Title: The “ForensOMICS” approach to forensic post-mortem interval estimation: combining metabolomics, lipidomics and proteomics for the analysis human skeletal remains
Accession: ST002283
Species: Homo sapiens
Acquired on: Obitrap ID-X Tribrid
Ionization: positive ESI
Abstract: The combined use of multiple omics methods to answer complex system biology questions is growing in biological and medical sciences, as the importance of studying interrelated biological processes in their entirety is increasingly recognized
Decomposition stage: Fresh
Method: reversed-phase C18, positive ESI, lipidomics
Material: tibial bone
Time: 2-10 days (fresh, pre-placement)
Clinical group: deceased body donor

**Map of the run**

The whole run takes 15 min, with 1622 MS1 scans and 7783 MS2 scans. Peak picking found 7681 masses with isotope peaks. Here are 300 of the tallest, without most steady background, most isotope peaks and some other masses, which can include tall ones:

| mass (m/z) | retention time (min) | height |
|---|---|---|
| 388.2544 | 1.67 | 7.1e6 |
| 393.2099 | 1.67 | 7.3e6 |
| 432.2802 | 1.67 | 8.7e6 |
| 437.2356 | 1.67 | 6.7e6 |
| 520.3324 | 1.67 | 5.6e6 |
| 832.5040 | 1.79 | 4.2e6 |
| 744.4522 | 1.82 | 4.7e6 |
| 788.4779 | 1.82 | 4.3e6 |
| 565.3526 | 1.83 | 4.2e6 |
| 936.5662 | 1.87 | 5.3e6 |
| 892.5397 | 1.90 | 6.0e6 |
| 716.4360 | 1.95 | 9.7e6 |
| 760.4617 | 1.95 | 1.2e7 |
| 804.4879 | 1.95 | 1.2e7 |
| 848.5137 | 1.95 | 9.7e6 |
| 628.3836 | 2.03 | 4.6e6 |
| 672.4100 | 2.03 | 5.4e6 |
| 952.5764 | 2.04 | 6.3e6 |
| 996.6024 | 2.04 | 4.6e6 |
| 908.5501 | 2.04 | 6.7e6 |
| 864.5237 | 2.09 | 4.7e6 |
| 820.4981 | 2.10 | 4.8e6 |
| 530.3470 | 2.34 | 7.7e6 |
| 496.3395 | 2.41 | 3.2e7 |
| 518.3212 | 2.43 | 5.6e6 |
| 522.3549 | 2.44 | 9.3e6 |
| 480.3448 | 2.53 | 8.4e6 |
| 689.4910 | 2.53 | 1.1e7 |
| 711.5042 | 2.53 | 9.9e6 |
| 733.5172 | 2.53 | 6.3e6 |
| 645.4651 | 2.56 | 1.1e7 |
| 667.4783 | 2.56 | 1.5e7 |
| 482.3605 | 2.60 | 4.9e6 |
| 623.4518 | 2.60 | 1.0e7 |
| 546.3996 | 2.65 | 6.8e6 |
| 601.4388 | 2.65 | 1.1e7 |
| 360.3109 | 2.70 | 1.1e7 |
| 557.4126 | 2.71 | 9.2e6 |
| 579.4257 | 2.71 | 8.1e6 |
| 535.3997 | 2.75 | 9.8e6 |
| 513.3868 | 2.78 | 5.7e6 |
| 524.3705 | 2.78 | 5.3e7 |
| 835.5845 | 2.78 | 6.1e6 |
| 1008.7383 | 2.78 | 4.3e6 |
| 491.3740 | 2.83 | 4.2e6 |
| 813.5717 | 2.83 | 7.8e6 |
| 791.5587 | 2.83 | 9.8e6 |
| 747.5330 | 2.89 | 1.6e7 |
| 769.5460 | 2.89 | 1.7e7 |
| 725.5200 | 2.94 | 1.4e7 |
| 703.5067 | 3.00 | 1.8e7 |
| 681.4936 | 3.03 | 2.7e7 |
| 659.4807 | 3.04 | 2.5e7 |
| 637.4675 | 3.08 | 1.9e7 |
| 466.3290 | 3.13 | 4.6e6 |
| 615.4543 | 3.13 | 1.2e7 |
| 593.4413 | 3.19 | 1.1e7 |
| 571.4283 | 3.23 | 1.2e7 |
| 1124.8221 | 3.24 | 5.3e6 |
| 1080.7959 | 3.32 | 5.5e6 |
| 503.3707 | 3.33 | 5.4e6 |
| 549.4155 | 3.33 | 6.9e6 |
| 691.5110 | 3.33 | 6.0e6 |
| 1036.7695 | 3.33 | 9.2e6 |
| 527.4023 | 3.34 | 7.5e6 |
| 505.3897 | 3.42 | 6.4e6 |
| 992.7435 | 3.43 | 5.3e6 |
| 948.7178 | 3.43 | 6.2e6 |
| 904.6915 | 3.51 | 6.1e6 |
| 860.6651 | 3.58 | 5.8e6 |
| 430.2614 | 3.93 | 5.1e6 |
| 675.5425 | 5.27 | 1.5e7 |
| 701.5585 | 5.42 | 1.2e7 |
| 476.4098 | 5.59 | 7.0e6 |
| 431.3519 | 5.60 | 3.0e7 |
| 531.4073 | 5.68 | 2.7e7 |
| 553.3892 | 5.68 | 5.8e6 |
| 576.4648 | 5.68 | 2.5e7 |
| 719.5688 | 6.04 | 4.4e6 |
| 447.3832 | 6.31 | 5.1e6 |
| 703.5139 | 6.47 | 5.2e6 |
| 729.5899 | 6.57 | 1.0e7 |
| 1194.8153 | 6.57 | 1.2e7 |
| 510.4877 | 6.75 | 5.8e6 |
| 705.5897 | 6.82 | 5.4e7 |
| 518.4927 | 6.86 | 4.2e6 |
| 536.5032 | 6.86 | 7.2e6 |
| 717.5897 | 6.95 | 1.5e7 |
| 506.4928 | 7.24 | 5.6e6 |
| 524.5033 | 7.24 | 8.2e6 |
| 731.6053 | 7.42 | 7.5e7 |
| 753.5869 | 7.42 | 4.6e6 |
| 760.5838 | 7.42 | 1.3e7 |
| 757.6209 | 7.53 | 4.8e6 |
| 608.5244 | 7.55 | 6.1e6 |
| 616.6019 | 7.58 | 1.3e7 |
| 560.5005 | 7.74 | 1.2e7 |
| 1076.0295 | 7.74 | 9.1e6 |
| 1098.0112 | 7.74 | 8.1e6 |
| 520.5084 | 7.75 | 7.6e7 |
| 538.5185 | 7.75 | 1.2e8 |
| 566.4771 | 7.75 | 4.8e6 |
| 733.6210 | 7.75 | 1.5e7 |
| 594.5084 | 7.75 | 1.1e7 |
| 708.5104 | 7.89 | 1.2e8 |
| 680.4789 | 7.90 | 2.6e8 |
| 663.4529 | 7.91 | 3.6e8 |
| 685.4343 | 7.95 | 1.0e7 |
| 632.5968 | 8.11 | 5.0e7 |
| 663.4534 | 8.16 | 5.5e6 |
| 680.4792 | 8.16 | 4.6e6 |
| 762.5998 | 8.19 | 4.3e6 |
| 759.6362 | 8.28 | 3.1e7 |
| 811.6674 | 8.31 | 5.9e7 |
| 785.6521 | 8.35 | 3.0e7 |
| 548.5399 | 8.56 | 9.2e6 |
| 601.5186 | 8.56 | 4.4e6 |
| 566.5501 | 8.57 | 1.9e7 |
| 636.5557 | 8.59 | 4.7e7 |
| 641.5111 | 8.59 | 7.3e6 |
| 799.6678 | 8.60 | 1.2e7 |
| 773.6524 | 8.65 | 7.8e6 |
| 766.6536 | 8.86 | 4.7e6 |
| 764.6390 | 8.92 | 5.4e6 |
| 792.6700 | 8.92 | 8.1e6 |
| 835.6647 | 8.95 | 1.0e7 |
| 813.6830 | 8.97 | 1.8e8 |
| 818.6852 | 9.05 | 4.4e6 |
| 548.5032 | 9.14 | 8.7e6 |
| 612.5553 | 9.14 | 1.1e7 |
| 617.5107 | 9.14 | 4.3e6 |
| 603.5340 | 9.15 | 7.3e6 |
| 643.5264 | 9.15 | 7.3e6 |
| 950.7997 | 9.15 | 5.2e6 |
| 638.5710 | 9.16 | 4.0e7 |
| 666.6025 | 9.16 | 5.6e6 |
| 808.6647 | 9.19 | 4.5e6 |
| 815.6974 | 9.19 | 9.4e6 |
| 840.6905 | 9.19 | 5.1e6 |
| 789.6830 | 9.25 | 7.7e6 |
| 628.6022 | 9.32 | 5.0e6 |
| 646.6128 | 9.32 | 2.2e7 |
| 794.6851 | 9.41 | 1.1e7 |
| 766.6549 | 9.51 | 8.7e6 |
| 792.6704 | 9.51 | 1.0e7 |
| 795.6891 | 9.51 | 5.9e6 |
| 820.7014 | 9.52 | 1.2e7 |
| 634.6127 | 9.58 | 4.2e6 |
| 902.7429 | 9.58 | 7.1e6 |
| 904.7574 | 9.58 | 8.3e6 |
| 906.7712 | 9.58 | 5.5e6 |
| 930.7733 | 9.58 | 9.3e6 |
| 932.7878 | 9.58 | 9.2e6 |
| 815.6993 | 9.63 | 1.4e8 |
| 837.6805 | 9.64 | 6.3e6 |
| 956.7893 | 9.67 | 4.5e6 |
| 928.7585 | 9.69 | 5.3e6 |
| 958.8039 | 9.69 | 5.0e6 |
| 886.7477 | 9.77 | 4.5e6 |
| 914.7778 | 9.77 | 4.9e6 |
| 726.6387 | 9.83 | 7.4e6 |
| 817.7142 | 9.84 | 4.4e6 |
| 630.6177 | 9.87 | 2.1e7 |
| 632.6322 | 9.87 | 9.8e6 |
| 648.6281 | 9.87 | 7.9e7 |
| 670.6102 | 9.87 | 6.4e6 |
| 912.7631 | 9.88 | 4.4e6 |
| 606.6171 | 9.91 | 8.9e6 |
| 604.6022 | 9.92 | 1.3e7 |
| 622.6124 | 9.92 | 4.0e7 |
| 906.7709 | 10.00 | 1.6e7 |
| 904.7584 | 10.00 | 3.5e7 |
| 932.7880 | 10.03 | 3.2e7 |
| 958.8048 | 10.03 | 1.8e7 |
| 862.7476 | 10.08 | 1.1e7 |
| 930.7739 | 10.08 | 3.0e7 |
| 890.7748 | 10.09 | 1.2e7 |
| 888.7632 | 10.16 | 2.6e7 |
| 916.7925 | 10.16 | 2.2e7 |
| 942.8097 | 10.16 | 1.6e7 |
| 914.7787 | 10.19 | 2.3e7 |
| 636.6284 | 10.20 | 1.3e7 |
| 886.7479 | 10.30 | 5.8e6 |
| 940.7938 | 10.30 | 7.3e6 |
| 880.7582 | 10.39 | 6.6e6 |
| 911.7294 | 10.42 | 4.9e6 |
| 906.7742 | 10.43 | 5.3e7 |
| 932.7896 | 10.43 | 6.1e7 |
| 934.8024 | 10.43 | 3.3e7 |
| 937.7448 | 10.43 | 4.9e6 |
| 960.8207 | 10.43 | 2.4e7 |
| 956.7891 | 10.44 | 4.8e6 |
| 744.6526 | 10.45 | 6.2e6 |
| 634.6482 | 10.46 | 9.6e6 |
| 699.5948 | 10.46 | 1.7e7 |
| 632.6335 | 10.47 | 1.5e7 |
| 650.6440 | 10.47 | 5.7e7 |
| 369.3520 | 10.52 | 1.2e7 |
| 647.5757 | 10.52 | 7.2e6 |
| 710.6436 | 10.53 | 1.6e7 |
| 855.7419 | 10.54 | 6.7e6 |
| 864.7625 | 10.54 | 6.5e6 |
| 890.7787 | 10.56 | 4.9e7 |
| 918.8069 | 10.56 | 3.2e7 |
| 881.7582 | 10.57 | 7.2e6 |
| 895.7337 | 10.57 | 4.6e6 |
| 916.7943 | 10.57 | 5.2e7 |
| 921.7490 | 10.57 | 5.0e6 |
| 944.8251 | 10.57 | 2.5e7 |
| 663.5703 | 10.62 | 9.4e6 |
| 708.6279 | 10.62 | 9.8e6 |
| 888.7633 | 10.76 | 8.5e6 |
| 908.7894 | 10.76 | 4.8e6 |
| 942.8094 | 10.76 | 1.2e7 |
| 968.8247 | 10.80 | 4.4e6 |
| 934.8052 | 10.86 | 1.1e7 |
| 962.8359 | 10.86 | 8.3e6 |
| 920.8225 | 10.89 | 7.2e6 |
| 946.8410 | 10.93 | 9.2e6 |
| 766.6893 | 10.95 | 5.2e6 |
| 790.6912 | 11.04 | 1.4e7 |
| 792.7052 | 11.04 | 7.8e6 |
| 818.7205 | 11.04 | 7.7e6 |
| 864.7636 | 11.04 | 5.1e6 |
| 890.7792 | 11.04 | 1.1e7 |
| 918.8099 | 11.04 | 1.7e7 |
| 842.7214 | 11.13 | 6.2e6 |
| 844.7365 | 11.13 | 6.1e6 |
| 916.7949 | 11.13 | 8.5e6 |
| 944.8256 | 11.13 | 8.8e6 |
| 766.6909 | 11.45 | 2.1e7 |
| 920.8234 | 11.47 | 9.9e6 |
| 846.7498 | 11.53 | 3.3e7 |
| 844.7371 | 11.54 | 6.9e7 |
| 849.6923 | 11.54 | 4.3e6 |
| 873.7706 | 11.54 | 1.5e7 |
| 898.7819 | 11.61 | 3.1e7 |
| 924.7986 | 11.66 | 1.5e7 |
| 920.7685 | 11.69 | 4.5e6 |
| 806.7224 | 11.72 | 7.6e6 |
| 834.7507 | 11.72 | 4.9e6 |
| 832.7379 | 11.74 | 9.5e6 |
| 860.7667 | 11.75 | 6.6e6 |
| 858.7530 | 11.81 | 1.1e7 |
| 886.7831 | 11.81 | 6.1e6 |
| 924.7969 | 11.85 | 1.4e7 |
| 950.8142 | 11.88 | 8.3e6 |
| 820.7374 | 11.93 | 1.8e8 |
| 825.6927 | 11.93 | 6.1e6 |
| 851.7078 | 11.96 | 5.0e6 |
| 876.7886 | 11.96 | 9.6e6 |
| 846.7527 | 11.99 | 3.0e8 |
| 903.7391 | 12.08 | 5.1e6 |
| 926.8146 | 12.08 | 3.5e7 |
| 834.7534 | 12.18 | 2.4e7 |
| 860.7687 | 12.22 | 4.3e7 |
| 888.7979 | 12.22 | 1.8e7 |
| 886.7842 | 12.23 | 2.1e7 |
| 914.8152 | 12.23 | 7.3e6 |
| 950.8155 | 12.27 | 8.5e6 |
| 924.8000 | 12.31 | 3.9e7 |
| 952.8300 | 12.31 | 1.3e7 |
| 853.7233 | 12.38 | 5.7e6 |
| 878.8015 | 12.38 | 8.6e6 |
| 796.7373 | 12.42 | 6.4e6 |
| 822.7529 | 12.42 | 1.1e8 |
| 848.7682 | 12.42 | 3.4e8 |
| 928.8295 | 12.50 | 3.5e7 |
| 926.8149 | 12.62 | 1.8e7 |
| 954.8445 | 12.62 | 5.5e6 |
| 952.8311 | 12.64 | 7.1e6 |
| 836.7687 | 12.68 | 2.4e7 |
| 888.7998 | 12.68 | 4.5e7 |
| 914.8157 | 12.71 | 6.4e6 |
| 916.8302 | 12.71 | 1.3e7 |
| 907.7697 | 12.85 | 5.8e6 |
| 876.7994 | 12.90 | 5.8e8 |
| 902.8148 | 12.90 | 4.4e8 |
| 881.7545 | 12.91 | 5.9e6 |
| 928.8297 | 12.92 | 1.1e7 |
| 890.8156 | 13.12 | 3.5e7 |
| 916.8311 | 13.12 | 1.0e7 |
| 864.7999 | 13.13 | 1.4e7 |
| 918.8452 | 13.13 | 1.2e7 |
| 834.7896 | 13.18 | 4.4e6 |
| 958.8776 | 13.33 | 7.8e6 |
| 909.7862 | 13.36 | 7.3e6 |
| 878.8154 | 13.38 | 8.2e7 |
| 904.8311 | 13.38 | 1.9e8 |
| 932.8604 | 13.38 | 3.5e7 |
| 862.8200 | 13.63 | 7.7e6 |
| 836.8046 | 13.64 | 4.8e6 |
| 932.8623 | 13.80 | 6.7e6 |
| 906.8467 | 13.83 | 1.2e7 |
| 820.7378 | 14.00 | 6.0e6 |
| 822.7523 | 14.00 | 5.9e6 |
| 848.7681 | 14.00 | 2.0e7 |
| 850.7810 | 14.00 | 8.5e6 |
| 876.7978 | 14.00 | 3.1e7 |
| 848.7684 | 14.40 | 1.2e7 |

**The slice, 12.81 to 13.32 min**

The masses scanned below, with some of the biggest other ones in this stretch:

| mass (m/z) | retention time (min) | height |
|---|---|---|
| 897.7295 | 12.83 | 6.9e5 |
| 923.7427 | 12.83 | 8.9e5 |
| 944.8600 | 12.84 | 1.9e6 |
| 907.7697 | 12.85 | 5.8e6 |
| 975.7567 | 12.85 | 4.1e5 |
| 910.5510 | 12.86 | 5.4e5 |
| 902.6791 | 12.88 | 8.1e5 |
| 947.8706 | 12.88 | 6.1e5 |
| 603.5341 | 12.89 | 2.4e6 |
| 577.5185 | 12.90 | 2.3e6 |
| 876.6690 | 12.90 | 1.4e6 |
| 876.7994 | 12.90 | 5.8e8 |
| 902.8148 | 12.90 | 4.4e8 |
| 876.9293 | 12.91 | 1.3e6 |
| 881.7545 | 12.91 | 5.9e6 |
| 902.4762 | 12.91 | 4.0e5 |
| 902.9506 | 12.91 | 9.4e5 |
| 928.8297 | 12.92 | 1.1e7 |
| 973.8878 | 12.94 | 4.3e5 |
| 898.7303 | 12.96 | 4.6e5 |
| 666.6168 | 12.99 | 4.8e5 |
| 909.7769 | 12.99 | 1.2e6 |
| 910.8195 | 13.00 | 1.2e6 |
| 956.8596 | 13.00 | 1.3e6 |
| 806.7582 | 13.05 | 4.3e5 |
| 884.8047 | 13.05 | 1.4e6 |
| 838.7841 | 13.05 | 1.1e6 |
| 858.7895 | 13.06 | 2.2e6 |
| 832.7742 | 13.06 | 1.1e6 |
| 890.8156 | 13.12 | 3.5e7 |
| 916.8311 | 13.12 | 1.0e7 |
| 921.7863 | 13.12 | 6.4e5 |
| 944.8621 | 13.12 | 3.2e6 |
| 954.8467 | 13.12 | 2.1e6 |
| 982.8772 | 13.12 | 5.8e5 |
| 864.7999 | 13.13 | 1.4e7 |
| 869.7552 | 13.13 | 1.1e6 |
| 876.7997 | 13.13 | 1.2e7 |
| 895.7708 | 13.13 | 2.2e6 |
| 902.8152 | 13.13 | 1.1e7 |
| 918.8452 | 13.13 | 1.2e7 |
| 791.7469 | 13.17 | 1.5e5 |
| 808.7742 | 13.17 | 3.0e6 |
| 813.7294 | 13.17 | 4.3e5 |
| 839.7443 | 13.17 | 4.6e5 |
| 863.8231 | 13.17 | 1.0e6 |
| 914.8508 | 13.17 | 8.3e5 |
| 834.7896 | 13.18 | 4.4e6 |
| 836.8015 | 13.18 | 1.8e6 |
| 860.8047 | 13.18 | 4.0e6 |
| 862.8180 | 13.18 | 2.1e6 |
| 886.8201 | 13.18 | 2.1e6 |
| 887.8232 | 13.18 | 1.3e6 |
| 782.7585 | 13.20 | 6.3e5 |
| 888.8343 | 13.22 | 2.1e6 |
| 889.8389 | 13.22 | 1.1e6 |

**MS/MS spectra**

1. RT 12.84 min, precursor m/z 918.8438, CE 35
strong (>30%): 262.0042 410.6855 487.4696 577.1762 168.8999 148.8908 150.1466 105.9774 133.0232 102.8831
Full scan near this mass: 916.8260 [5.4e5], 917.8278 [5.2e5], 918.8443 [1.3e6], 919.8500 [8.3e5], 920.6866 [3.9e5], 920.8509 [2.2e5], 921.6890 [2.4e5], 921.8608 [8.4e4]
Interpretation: Tentative composition C58H112NO6+. A better scan would help confirm this. Some main peaks are unassigned, so the spectrum may be mixed.

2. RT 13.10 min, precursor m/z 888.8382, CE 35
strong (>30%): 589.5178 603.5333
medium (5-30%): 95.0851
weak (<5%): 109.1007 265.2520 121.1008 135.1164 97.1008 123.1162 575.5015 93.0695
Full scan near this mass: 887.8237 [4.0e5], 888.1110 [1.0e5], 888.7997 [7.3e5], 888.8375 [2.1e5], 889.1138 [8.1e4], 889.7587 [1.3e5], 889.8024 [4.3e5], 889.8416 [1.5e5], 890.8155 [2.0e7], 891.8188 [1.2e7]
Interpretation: Tentative composition C57H110NO5+. The spectrum may be mixed.
Fragment ions: m/z 95.0851 C7H11+; m/z 109.1007 C8H13+; m/z 589.5178 C38H69O4+; m/z 603.5333 C39H71O4+

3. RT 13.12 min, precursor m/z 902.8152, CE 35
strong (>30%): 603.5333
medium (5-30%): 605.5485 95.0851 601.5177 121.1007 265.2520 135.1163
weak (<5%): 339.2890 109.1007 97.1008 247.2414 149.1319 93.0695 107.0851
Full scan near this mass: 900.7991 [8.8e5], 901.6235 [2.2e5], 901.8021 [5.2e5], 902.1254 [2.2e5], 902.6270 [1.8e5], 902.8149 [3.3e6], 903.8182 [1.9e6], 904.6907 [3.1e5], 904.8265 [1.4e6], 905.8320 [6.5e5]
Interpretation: [M+NH4]+ of TG 54:3, C57H104O6 (rule-based lipid annotation).
Fragment ions: m/z 95.0851 C7H11+; m/z 109.1007 C8H13+; m/z 121.1007 C9H13+; m/z 135.1163 C10H15+; m/z 265.2520 C18H33O+; m/z 339.2890 C21H39O3+; m/z 601.5177 C39H69O4+; m/z 603.5333 C39H71O4+; m/z 605.5485 C39H73O4+

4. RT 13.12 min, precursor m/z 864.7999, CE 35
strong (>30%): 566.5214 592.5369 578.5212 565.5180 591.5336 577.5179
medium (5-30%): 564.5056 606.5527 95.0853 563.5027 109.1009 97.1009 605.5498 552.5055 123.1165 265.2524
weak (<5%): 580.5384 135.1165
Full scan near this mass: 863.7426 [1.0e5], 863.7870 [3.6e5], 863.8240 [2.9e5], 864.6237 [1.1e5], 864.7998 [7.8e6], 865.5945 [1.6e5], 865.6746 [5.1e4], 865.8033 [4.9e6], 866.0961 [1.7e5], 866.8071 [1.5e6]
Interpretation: [M+NH4]+ of TG 51:1, C54H102O6 (rule-based lipid annotation).
Fragment ions: m/z 95.0853 C7H11+; m/z 97.1009 C7H13+; m/z 109.1009 C8H13+; m/z 123.1165 C9H15+; m/z 265.2524 C18H33O+; m/z 563.5027 C36H67O4+; m/z 565.5180 C36H69O4+; m/z 577.5179 C37H69O4+; m/z 591.5336 C38H71O4+; m/z 605.5498 C39H73O4+

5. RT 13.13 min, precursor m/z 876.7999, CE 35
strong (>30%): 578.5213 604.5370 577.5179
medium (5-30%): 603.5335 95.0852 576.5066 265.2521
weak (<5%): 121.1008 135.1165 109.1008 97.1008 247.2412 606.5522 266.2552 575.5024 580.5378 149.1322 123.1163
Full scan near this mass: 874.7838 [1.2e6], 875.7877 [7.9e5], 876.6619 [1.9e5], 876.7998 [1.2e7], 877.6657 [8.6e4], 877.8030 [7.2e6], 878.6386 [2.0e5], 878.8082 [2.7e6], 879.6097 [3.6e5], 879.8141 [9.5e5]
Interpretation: [M+NH4]+ of TG 52:2, C55H102O6 (rule-based lipid annotation).
Fragment ions: m/z 95.0852 C7H11+; m/z 109.1008 C8H13+; m/z 121.1008 C9H13+; m/z 135.1165 C10H15+; m/z 265.2521 C18H33O+; m/z 577.5179 C37H69O4+; m/z 603.5335 C39H71O4+

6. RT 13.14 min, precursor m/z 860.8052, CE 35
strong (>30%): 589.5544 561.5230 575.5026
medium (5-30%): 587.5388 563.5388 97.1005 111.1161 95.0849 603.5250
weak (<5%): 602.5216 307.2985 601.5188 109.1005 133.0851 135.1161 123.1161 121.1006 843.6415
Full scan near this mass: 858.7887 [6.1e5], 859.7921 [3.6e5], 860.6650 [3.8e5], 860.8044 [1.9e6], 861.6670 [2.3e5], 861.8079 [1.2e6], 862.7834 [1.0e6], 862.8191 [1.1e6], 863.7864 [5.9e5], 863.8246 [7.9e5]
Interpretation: Tentative composition C55H106NO5+.
Fragment ions: m/z 95.0849 C7H11+; m/z 97.1005 C7H13+; m/z 111.1161 C8H15+; m/z 561.5230 C37H69O3+; m/z 563.5388 C37H71O3+; m/z 575.5026 C37H67O4+; m/z 587.5388 C39H71O3+; m/z 589.5544 C39H73O3+

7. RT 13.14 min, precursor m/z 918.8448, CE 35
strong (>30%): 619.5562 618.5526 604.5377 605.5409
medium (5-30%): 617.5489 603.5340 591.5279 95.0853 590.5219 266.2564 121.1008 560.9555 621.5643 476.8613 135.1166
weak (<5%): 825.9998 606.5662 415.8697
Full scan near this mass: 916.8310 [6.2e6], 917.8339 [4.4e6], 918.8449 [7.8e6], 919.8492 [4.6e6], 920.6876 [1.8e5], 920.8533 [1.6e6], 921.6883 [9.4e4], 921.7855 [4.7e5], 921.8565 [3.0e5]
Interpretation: The ion is C58H112NO6+.

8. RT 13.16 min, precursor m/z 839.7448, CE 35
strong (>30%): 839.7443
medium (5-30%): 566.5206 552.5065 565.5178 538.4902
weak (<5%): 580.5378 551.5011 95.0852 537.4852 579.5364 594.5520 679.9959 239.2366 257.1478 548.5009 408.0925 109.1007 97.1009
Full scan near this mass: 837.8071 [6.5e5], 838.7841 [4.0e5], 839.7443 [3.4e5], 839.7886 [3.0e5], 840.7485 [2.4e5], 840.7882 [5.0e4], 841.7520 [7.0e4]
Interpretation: The ion is C53H100NaO5+. Another ion of the same compound would help confirm this.

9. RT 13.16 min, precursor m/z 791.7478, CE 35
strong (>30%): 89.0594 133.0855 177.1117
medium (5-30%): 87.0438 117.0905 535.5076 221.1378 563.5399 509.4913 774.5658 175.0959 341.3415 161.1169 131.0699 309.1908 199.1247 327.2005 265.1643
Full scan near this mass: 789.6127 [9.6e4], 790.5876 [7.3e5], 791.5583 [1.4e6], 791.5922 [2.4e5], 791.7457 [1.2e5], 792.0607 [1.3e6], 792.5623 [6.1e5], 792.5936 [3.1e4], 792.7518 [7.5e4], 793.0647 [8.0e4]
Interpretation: Tentative composition C51H99O5+. Another ion of the same compound would help confirm this. (p = 0.79) The spectrum may be mixed.
Fragment ions: m/z 87.0438 C4H7O2+; m/z 117.0905 C6H13O2+; m/z 131.0699 C6H11O3+; m/z 161.1169 C8H17O3+; m/z 175.0959 C8H15O4+; m/z 341.3415 C22H45O2+; m/z 509.4913 C33H65O3+; m/z 535.5076 C35H67O3+; m/z 563.5399 C37H71O3+

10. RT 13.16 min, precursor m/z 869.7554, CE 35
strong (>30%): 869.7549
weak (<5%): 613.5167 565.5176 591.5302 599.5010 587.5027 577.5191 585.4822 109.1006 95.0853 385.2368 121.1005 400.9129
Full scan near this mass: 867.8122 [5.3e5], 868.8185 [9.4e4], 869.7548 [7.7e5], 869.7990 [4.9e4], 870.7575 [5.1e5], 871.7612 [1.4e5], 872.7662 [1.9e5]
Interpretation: Comes out with scan 4, and together they fit one molecule, C54H102O6, as [M+NH4]+ there and [M+Na]+ here. The ion is then C54H102NaO6+.
Fragment ions: m/z 95.0853 C7H11+; m/z 109.1006 C8H13+; m/z 121.1005 C9H13+; m/z 565.5176 C36H69O4+; m/z 577.5191 C37H69O4+; m/z 585.4822 C36H66NaO4+; m/z 587.5027 C38H67O4+; m/z 591.5302 C36H72NaO4+; m/z 599.5010 C37H68NaO4+; m/z 613.5167 C38H70NaO4+; m/z 869.7549 precursor

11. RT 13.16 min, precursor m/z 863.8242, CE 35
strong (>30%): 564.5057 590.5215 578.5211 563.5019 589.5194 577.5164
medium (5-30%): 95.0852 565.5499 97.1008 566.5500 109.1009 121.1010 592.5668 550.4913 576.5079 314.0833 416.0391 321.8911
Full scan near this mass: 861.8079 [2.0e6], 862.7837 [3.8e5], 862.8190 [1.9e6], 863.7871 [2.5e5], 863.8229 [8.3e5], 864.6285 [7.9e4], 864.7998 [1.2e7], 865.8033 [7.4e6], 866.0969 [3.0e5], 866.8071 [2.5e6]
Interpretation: Tentative composition C55H108NO5+. The selected precursor is its M+1 isotope peak.

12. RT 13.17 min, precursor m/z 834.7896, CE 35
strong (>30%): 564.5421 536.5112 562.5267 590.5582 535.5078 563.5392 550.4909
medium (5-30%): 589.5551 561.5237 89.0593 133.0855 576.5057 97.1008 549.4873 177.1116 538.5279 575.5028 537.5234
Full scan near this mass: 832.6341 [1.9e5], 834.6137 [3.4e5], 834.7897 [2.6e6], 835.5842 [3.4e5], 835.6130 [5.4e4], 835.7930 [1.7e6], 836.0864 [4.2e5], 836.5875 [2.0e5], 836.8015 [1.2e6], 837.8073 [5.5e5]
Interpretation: The ion is C53H104NO5+.

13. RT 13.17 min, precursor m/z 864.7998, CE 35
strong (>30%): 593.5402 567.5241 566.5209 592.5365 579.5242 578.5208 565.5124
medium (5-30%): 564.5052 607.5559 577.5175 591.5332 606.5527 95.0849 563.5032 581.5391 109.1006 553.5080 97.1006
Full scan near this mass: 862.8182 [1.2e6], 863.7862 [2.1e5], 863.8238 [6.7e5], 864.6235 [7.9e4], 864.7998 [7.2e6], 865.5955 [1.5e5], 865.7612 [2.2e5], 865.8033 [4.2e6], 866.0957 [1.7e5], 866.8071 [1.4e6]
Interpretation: [M+NH4]+ of TG 51:1, C54H102O6 (rule-based lipid annotation).
Fragment ions: m/z 95.0849 C7H11+; m/z 97.1006 C7H13+; m/z 109.1006 C8H13+; m/z 563.5032 C36H67O4+; m/z 577.5175 C37H69O4+; m/z 591.5332 C38H71O4+

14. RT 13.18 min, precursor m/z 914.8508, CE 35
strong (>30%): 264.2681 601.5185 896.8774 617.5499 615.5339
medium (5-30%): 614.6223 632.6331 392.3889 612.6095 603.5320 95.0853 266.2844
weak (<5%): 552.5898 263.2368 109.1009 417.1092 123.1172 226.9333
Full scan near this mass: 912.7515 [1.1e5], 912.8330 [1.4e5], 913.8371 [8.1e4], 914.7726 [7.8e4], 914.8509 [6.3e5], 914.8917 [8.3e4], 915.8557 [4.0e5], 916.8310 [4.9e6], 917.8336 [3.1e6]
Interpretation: Tentative composition C59H112NO5+. The call may need more than this one scan. (p = 0.72).
Fragment ions: m/z 95.0853 C7H11+; m/z 109.1009 C8H13+; m/z 263.2368 C18H31O+; m/z 264.2681 C18H34N+; m/z 266.2844 C18H36N+; m/z 392.3889 C26H50NO+; m/z 601.5185 C39H69O4+; m/z 603.5320 C39H71O4+; m/z 614.6223 C42H80NO+; m/z 615.5339 C40H71O4+; m/z 617.5499 C40H73O4+; m/z 632.6331 C42H82NO2+

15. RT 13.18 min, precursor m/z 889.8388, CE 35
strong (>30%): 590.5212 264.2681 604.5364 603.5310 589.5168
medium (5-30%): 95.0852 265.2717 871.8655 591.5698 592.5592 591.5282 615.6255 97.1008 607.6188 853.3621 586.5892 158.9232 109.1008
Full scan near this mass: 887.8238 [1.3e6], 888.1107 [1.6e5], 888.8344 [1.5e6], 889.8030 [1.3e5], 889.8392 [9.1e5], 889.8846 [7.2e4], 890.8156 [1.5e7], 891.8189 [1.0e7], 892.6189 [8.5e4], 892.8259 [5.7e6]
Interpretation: Tentative composition C57H110NO5+. The selected precursor is its M+1 isotope peak.

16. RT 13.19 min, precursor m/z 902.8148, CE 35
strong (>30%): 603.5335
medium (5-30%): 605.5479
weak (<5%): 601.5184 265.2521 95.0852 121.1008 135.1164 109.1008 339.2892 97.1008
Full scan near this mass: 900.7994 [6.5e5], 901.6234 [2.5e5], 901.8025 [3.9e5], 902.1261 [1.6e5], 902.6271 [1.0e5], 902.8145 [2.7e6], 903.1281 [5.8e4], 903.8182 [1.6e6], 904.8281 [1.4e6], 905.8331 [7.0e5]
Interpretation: [M+NH4]+ of TG 54:3, C57H104O6 (rule-based lipid annotation). Only the total of carbons and double bonds is known.
Fragment ions: m/z 95.0852 C7H11+; m/z 265.2521 C18H33O+; m/z 601.5184 C39H69O4+; m/z 603.5335 C39H71O4+; m/z 605.5479 C39H73O4+

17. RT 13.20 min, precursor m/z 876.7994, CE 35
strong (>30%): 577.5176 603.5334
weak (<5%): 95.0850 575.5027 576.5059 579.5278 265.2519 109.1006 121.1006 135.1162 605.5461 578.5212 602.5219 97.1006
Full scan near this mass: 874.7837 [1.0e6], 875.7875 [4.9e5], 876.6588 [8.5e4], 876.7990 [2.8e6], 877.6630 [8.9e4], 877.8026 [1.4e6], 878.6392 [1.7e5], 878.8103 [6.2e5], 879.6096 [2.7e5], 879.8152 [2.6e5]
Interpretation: triacylglycerol; TG 52:2; C55H102O6; [M+NH4]+.
Fragment ions: m/z 95.0850 C7H11+; m/z 575.5027 C37H67O4+; m/z 577.5176 C37H69O4+; m/z 603.5334 C39H71O4+

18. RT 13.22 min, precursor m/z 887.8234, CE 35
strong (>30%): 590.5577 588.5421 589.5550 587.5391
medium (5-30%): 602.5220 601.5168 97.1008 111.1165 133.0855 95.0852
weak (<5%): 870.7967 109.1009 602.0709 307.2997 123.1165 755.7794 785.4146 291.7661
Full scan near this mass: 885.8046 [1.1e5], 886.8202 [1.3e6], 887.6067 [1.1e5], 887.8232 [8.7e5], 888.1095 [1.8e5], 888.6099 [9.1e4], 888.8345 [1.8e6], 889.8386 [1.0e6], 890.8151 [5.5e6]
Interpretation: Tentative composition C57H108NO5+. The selected precursor is its M+1 isotope peak.

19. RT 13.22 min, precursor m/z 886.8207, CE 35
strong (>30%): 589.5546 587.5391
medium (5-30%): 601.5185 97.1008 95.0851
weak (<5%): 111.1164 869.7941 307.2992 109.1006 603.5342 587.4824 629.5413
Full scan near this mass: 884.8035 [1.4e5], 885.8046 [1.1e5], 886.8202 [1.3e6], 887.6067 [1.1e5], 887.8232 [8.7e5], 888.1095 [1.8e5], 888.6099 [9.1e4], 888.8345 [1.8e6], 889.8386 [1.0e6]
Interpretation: Tentative composition C57H108NO5+.
Fragment ions: m/z 95.0851 C7H11+; m/z 97.1008 C7H13+; m/z 111.1164 C8H15+; m/z 587.5391 C39H71O3+; m/z 589.5546 C39H73O3+; m/z 601.5185 C39H69O4+; m/z 869.7941 C57H105O5+

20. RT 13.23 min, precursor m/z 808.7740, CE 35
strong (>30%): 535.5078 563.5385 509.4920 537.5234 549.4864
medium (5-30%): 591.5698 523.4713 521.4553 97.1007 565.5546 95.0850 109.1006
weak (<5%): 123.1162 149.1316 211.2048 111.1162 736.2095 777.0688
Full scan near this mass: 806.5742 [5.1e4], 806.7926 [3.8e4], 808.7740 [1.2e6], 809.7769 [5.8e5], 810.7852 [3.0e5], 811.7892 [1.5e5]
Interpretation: C51H102NO5+; most likely C51H98O5 as [M+NH4]+. No structure assigned. (p = 0.97). Class: Glycerolipids.
Fragment ions: m/z 95.0850 C7H11+; m/z 97.1007 C7H13+; m/z 109.1006 C8H13+; m/z 509.4920 C33H65O3+; m/z 523.4713 C33H63O4+; m/z 535.5078 C35H67O3+; m/z 537.5234 C35H69O3+; m/z 563.5385 C37H71O3+; m/z 565.5546 C37H73O3+; m/z 591.5698 C39H75O3+

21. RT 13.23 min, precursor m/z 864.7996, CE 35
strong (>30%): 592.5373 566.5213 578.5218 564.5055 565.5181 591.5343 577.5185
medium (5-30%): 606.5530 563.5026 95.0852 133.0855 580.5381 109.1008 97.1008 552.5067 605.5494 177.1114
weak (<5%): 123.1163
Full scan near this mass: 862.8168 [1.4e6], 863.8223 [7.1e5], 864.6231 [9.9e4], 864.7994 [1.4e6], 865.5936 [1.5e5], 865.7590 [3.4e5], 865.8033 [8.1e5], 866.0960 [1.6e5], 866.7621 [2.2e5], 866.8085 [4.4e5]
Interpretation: Level 3: TG 51:1 | C54H102O6 | [M+NH4]+.
Fragment ions: m/z 95.0852 C7H11+; m/z 97.1008 C7H13+; m/z 109.1008 C8H13+; m/z 123.1163 C9H15+; m/z 563.5026 C36H67O4+; m/z 565.5181 C36H69O4+; m/z 577.5185 C37H69O4+; m/z 591.5343 C38H71O4+; m/z 605.5494 C39H73O4+

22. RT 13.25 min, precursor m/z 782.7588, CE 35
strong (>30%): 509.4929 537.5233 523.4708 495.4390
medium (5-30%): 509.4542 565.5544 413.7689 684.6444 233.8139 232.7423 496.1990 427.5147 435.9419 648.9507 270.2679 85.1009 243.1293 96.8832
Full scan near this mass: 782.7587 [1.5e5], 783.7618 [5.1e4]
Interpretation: Tentative composition C49H100NO5+.
Fragment ions: m/z 85.1009 C6H13+; m/z 509.4929 C33H65O3+; m/z 537.5233 C35H69O3+; m/z 565.5544 C37H73O3+

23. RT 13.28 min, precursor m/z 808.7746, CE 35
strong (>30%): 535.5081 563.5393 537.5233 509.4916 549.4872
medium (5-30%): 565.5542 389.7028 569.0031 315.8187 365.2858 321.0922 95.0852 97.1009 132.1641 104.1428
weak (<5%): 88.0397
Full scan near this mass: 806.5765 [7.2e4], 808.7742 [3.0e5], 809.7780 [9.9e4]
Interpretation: C51H102NO5+; most likely C51H98O5 as [M+NH4]+. No structure assigned. (p = 0.96). Class: Glycerolipids.
Fragment ions: m/z 95.0852 C7H11+; m/z 97.1009 C7H13+; m/z 509.4916 C33H65O3+; m/z 535.5081 C35H67O3+; m/z 537.5233 C35H69O3+; m/z 563.5393 C37H71O3+; m/z 565.5542 C37H73O3+

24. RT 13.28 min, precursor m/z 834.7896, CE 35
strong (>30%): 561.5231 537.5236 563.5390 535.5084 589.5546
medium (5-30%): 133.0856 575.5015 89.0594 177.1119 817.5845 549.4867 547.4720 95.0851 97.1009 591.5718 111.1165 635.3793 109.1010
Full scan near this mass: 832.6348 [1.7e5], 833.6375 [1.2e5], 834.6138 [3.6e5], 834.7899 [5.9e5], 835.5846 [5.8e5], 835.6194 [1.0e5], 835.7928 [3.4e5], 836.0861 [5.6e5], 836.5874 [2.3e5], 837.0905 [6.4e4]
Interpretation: C53H104NO5+; most likely C53H100O5 as [M+NH4]+. No structure assigned. (p = 0.94). Class: Glycerolipids.
Fragment ions: m/z 95.0851 C7H11+; m/z 97.1009 C7H13+; m/z 109.1010 C8H13+; m/z 111.1165 C8H15+; m/z 535.5084 C35H67O3+; m/z 537.5236 C35H69O3+; m/z 549.4867 C35H65O4+; m/z 561.5231 C37H69O3+; m/z 563.5390 C37H71O3+; m/z 589.5546 C39H73O3+

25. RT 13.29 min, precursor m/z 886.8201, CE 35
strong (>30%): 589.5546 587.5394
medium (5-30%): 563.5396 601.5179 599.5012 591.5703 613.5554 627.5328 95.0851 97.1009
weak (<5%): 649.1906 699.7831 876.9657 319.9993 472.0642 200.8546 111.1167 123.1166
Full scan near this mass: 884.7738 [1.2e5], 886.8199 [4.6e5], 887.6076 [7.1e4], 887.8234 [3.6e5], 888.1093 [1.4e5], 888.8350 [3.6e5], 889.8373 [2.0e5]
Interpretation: Tentative composition C57H108NO5+.
Fragment ions: m/z 95.0851 C7H11+; m/z 97.1009 C7H13+; m/z 563.5396 C37H71O3+; m/z 587.5394 C39H71O3+; m/z 589.5546 C39H73O3+; m/z 591.5703 C39H75O3+; m/z 601.5179 C39H69O4+; m/z 613.5554 C41H73O3+

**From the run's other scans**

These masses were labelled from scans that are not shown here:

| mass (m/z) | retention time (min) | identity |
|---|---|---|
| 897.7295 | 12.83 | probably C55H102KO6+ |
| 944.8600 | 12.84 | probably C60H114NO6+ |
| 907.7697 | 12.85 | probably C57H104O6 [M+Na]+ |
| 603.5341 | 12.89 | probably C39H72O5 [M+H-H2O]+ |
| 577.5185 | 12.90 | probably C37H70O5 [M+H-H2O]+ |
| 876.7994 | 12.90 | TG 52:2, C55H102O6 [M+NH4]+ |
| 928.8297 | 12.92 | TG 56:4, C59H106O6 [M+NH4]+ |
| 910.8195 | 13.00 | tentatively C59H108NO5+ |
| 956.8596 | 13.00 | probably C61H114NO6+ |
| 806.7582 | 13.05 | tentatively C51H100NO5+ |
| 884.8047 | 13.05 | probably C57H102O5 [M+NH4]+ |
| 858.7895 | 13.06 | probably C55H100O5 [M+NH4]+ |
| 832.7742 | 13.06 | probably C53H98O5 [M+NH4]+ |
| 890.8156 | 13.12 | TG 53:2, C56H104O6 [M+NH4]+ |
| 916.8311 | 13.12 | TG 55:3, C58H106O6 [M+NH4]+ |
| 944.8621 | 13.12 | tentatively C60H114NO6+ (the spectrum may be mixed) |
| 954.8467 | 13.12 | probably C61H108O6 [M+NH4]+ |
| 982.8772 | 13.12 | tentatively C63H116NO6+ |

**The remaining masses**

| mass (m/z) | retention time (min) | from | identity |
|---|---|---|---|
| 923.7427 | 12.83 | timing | probably [M+K]+ of the molecule that gives 907.7697 (C57H104O6) |
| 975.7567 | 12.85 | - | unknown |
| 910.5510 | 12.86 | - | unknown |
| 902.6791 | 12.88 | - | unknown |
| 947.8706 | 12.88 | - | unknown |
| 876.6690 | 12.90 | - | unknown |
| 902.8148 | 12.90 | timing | probably [M+NH4]+ of the molecule that gives 907.7697 (C57H104O6) |
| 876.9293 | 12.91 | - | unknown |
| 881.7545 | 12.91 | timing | probably [M+Na]+ of the molecule that gives 876.7994 (TG 52:2) |
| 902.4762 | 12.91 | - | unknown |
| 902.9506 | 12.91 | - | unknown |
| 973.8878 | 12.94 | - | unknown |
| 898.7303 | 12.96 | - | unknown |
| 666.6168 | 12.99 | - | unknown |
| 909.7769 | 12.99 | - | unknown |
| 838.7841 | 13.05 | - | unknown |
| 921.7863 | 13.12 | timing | probably [M+Na]+ of the molecule that gives 916.8311 (TG 55:3) |
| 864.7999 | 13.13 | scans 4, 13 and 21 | TG 51:1, C54H102O6 [M+NH4]+ |
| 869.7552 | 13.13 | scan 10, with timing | probably [M+Na]+ of the molecule that gives 864.7999 (TG 51:1) |
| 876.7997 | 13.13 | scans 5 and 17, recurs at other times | TG 52:2, C55H102O6 [M+NH4]+ (perhaps background, or a peak's tail) |
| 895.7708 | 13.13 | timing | probably [M+Na]+ of the molecule that gives 890.8156 (TG 53:2) |
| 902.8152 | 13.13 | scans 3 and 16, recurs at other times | TG 54:3, C57H104O6 [M+NH4]+ (perhaps background, or a peak's tail) |
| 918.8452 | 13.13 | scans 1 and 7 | tentatively C58H112NO6+ (the spectrum may be mixed) |
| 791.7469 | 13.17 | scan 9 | tentatively C51H99O5+ (the spectrum may be mixed) |
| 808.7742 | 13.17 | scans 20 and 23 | probably C51H98O5 [M+NH4]+ |
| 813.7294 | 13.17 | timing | probably [M+Na]+ of the molecule that gives 808.7742 (C51H98O5) |
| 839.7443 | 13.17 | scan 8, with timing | probably [M+Na]+ of the molecule that gives 834.7896 (C53H100O5) |
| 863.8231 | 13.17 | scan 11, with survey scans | probably an isotope peak of 862.8180 |
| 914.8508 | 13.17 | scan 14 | tentatively C59H112NO5+ |
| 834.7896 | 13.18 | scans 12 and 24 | probably C53H100O5 [M+NH4]+ |
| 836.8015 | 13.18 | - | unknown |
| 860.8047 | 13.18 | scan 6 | tentatively C55H106NO5+ |
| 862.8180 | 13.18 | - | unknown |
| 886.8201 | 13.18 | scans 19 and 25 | tentatively C57H108NO5+ |
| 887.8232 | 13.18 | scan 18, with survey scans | probably an isotope peak of 886.8201 |
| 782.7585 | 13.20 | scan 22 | tentatively C49H100NO5+ |
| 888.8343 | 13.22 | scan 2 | tentatively C57H110NO5+ (the spectrum may be mixed) |
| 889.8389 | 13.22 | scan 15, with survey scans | probably an isotope peak of 888.8343 |

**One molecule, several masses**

- At 12.85 min, 3 masses probably come from one molecule, C57H104O6: 907.7697 [M+Na]+, 902.8148 [M+NH4]+ and 923.7427 [M+K]+.
- At 12.90 min, 2 masses probably come from one molecule, TG 52:2 (C55H102O6): 876.7994 [M+NH4]+ and 881.7545 [M+Na]+.
- At 13.12 min, 2 masses probably come from one molecule, TG 53:2 (C56H104O6): 890.8156 [M+NH4]+ and 895.7708 [M+Na]+.
- At 13.12 min, 2 masses probably come from one molecule, TG 55:3 (C58H106O6): 916.8311 [M+NH4]+ and 921.7863 [M+Na]+.
- At 13.13 min, 2 masses probably come from one molecule, TG 51:1 (C54H102O6): 864.7999 [M+NH4]+ and 869.7552 [M+Na]+.
- At 13.17 min, 2 masses probably come from one molecule, C51H98O5: 808.7742 [M+NH4]+ and 813.7294 [M+Na]+.
- At 13.18 min, 2 masses probably come from one molecule, C53H100O5: 834.7896 [M+NH4]+ and 839.7443 [M+Na]+.